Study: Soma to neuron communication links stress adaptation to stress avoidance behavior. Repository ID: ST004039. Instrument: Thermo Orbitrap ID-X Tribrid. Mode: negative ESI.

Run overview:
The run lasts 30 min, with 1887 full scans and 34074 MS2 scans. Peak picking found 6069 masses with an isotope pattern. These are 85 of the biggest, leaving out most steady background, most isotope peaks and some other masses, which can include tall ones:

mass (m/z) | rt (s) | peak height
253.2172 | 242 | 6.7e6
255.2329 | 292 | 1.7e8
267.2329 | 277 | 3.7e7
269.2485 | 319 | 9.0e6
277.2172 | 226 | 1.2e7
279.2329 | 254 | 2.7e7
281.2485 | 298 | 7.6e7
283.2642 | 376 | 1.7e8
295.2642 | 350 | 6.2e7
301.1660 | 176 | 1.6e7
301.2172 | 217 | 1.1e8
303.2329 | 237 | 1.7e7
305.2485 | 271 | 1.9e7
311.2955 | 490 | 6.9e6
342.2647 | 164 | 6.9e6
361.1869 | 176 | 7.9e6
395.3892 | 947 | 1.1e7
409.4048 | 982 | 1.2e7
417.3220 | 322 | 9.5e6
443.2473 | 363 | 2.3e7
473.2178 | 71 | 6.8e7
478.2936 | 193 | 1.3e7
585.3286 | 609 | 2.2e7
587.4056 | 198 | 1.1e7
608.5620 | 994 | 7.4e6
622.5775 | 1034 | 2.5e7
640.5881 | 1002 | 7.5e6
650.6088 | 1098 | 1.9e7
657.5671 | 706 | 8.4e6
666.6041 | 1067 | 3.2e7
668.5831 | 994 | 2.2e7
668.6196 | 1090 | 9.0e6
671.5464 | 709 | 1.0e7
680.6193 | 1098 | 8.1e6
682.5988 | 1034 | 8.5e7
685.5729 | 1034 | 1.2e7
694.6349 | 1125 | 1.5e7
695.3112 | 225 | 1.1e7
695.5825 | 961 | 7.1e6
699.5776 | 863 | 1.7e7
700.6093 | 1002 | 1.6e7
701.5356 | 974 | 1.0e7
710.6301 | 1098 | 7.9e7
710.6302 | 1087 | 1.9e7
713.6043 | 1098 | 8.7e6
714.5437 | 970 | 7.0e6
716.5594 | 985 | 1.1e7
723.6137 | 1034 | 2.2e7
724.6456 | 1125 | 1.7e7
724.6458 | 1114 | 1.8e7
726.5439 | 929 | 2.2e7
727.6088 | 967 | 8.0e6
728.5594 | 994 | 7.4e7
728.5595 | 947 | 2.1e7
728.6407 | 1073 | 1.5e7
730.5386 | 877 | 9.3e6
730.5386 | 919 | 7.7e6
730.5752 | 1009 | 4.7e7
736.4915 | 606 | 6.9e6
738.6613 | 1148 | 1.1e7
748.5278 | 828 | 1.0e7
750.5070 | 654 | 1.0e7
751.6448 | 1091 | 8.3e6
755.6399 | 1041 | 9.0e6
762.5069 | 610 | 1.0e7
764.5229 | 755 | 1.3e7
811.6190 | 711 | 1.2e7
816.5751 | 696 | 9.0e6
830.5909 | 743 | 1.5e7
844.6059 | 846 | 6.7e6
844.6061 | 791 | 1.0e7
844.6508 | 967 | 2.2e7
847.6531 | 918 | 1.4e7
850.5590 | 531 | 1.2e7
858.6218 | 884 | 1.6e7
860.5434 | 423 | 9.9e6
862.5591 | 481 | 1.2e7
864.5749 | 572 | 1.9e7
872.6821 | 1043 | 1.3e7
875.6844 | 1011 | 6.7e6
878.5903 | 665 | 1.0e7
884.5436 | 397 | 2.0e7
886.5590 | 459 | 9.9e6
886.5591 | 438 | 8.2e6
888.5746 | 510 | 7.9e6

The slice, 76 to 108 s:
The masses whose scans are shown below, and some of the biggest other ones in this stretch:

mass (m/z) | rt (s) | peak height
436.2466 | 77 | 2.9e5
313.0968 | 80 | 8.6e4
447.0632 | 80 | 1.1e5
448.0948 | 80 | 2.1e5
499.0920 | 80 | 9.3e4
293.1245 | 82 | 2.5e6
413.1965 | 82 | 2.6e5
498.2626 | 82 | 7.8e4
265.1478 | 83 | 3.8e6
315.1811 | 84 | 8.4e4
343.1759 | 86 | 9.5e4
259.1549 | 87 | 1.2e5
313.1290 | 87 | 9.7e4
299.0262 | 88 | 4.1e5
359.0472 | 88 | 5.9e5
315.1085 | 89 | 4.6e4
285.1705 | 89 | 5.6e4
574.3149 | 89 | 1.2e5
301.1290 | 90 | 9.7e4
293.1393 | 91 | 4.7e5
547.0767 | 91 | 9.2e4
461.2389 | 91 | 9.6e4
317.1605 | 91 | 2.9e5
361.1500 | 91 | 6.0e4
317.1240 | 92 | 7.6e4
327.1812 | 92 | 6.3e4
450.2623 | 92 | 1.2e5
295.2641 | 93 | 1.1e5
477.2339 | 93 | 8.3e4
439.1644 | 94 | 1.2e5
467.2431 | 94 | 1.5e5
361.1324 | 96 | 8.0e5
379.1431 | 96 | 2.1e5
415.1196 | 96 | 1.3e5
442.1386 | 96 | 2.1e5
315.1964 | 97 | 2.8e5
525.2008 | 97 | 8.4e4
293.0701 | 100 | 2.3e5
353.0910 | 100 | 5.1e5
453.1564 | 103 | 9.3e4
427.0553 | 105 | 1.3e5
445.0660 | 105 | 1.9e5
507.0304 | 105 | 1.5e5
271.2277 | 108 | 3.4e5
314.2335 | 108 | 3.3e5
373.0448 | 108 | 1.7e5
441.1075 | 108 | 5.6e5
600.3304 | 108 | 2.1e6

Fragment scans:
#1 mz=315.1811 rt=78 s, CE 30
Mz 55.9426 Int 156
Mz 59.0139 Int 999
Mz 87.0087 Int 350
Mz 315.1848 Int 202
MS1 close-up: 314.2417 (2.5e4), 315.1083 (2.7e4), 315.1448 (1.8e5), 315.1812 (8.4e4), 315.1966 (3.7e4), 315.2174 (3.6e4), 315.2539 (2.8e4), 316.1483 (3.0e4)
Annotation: The ion is C16H27O6-.
Fragment ions:
  59.0139: C2H3O2-
  87.0087: C3H3O3-
  315.1848: C16H27O6- (precursor)

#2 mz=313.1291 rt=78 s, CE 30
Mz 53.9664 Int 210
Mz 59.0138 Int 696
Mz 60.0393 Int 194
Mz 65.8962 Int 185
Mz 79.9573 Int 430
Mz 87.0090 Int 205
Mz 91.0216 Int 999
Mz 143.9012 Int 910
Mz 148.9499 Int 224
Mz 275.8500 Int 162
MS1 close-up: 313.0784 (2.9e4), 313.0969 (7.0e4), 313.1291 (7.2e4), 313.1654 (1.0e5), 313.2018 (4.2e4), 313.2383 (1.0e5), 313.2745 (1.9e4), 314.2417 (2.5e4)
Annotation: Ion formula probably C15H21O7-. This scan alone may not settle the call. Some main peaks are unassigned, so the spectrum may be mixed. The spectrum may be mixed.

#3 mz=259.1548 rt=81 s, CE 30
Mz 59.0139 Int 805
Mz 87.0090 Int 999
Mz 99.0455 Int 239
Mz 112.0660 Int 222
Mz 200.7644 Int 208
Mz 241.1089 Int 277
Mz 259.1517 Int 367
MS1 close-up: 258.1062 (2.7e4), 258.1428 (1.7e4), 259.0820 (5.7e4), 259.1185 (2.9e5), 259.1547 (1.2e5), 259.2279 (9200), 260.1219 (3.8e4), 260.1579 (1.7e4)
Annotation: The ion is C13H23O5-.
Fragment ions:
  59.0139: C2H3O2-
  87.0090: C3H3O3- loss of C10H20O2
  99.0455: C5H7O2- loss of C8H16O3

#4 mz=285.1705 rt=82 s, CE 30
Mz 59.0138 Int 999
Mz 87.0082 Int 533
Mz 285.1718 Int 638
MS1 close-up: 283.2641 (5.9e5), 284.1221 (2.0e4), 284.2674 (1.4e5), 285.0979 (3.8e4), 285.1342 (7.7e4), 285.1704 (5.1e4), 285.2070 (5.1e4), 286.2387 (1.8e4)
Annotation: The ion is C15H25O5-.
Fragment ions:
  59.0138: C2H3O2-
  87.0082: C3H3O3- loss of C12H22O2
  285.1718: C15H25O5- (precursor)

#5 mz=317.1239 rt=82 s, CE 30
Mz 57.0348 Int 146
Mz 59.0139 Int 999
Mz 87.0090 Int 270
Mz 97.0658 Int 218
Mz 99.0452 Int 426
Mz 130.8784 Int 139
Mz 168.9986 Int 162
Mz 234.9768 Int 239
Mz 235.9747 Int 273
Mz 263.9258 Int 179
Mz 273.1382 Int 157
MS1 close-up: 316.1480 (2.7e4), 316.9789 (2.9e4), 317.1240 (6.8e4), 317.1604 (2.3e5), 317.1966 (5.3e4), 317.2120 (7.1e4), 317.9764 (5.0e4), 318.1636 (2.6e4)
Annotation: The ion is C14H21O8-. Another ion of the same compound would help confirm this.
Fragment ions:
  57.0348: C3H5O-
  59.0139: C2H3O2-
  87.0090: C3H3O3-
  97.0658: C6H9O-
  99.0452: C5H7O2-

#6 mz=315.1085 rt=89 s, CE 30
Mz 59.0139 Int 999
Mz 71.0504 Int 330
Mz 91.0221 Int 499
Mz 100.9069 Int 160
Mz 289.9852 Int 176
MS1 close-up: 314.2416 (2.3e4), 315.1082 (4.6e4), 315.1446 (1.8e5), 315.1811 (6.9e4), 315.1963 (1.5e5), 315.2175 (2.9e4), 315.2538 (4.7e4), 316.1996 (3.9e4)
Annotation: Ion formula probably C14H19O8-. Another ion of the same compound would help confirm this. The spectrum may be mixed.
Fragment ions:
  59.0139: C2H3O2-
  71.0504: C4H7O-

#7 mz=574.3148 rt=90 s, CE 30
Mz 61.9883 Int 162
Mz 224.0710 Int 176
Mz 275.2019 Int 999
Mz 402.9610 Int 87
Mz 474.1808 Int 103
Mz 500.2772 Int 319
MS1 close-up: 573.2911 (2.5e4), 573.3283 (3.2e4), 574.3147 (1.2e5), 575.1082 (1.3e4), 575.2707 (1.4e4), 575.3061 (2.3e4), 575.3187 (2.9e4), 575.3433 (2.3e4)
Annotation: Ion formula probably C28H49NO9P-.
Fragment ions:
  224.0710: C14H10NO2-
  275.2019: C18H27O2-
  500.2772: C25H43NO7P- loss of C3H6O2

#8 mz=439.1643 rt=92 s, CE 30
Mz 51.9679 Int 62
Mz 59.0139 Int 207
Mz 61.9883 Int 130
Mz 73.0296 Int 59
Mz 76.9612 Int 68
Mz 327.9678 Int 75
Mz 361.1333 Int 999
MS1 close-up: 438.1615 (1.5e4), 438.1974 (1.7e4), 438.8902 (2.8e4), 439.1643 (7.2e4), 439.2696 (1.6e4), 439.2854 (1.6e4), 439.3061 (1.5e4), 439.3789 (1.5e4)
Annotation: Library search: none. Formula: undetermined. The spectrum may be mixed.

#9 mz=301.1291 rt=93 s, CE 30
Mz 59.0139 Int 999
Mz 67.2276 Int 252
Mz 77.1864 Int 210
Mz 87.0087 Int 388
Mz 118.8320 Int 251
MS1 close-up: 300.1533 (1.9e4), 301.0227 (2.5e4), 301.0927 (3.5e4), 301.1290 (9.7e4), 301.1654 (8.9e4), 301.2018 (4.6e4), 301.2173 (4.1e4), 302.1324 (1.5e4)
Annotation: The ion is C14H21O7-. The spectrum may be mixed.
Fragment ions:
  59.0139: C2H3O2-
  87.0087: C3H3O3-

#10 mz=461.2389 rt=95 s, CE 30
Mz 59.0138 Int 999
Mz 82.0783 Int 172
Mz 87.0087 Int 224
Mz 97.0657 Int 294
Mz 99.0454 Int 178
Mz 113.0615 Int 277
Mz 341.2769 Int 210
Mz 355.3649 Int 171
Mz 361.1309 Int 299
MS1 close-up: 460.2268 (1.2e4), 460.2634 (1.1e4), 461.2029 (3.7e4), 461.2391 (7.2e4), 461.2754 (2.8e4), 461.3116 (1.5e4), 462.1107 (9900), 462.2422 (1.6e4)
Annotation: Ion formula probably C22H37O10-. The spectrum may be mixed.
Fragment ions:
  59.0138: C2H3O2-
  87.0087: C3H3O3-
  97.0657: C6H9O-
  99.0454: C5H7O2-
  113.0615: C6H9O2-

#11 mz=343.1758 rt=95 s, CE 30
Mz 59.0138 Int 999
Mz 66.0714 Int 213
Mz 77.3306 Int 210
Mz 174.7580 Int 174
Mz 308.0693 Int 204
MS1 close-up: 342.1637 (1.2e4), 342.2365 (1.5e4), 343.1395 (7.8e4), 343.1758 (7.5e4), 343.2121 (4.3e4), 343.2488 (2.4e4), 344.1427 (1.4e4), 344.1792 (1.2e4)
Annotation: The ion is C17H27O7-. The spectrum may be mixed.
Fragment ions:
  59.0138: C2H3O2-

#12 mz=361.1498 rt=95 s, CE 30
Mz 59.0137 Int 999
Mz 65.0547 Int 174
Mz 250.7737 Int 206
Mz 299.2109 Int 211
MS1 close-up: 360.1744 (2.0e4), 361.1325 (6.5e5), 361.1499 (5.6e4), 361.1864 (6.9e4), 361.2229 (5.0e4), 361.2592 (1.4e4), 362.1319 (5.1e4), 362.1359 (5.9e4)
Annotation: Ion formula probably C16H25O9-. The spectrum may be mixed.
Fragment ions:
  59.0137: C2H3O2-

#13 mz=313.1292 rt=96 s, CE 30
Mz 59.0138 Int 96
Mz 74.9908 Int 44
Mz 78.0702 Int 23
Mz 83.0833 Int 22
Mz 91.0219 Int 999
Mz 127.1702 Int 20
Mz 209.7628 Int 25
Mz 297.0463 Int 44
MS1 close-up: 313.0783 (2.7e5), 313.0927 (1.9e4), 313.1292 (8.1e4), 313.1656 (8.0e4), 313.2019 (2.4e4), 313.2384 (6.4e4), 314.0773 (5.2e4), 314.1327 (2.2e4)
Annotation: Ion formula probably C15H21O7-. Another ion of the same compound would help confirm this. Some main peaks are unassigned, so the spectrum may be mixed. The spectrum may be mixed.

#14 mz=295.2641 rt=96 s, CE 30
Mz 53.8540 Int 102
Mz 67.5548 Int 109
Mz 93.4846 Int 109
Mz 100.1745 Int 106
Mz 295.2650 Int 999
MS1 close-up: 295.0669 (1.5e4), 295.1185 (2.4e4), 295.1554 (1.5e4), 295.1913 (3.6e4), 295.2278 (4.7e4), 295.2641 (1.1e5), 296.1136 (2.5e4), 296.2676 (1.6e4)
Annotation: Ion formula probably C19H35O2-. This scan alone may not settle the call. The spectrum may be mixed.

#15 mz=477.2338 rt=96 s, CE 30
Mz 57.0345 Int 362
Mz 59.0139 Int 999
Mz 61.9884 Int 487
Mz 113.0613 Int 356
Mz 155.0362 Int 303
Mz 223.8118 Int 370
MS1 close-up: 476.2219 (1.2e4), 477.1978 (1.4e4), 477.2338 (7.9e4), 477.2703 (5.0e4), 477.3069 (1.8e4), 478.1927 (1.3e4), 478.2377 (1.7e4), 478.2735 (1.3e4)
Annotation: Ion formula probably C22H37O11-. This scan alone may not settle the call. The spectrum may be mixed.
Fragment ions:
  57.0345: C3H5O-
  59.0139: C2H3O2-
  113.0613: C6H9O2-

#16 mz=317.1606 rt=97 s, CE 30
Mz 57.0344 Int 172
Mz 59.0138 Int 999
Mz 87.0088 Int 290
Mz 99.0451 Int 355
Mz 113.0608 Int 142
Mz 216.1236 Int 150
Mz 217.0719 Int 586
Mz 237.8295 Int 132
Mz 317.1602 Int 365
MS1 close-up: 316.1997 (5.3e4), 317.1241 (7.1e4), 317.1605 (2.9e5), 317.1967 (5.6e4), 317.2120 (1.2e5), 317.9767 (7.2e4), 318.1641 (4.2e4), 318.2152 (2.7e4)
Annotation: Ion formula probably C15H25O7-. The spectrum may be mixed.
Fragment ions:
  57.0344: C3H5O-
  59.0138: C2H3O2-
  87.0088: C3H3O3-
  99.0451: C5H7O2-
  113.0608: C6H9O2-
  217.0719: C9H13O6- loss of C6H12O
  317.1602: C15H25O7- (precursor)

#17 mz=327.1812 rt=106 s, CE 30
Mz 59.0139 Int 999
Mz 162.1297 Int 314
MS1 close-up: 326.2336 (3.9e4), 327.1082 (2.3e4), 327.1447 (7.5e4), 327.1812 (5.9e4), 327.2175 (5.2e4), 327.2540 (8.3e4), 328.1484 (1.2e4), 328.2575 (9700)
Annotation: The ion is C17H27O6-. This scan alone may not settle the call. The spectrum may be mixed.
Fragment ions:
  59.0139: C2H3O2-

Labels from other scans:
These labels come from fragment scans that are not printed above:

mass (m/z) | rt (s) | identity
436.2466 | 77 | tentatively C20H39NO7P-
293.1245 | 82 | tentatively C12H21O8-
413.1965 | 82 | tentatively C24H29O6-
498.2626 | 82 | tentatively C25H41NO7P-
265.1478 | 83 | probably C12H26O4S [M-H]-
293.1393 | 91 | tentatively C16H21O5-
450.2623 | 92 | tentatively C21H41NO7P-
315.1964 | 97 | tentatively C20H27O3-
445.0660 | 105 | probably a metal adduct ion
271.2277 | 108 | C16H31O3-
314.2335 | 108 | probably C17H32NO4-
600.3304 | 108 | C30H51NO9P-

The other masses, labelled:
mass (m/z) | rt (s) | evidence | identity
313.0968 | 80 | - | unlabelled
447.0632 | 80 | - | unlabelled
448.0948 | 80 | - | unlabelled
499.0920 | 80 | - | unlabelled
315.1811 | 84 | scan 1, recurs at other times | C16H27O6- (perhaps background, or a peak's tail)
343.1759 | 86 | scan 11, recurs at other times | C17H27O7- (the spectrum may be mixed) (perhaps background, or a peak's tail)
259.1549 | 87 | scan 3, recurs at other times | C13H23O5- (perhaps background, or a peak's tail)
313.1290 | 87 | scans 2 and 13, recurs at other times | tentatively C15H21O7- (the spectrum may be mixed) (perhaps background, or a peak's tail)
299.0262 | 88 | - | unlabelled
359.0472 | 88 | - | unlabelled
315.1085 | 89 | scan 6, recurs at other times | tentatively C14H19O8- (the spectrum may be mixed) (perhaps background, or a peak's tail)
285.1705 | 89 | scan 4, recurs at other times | C15H25O5- (perhaps background, or a peak's tail)
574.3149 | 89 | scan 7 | tentatively C28H49NO9P-
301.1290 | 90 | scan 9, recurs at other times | C14H21O7- (the spectrum may be mixed) (perhaps background, or a peak's tail)
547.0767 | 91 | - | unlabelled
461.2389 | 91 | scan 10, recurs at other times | tentatively C22H37O10- (the spectrum may be mixed) (perhaps background, or a peak's tail)
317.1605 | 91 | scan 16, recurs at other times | tentatively C15H25O7- (the spectrum may be mixed) (perhaps background, or a peak's tail)
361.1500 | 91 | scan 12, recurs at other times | tentatively C16H25O9- (the spectrum may be mixed) (perhaps background, or a peak's tail)
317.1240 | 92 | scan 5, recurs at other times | probably C14H21O8- (perhaps background, or a peak's tail)
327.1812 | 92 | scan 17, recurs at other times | probably C17H27O6- (the spectrum may be mixed) (perhaps background, or a peak's tail)
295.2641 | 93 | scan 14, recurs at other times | tentatively C19H35O2- (the spectrum may be mixed) (perhaps background, or a peak's tail)
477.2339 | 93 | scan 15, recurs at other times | tentatively C22H37O11- (the spectrum may be mixed) (perhaps background, or a peak's tail)
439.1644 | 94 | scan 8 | unlabelled
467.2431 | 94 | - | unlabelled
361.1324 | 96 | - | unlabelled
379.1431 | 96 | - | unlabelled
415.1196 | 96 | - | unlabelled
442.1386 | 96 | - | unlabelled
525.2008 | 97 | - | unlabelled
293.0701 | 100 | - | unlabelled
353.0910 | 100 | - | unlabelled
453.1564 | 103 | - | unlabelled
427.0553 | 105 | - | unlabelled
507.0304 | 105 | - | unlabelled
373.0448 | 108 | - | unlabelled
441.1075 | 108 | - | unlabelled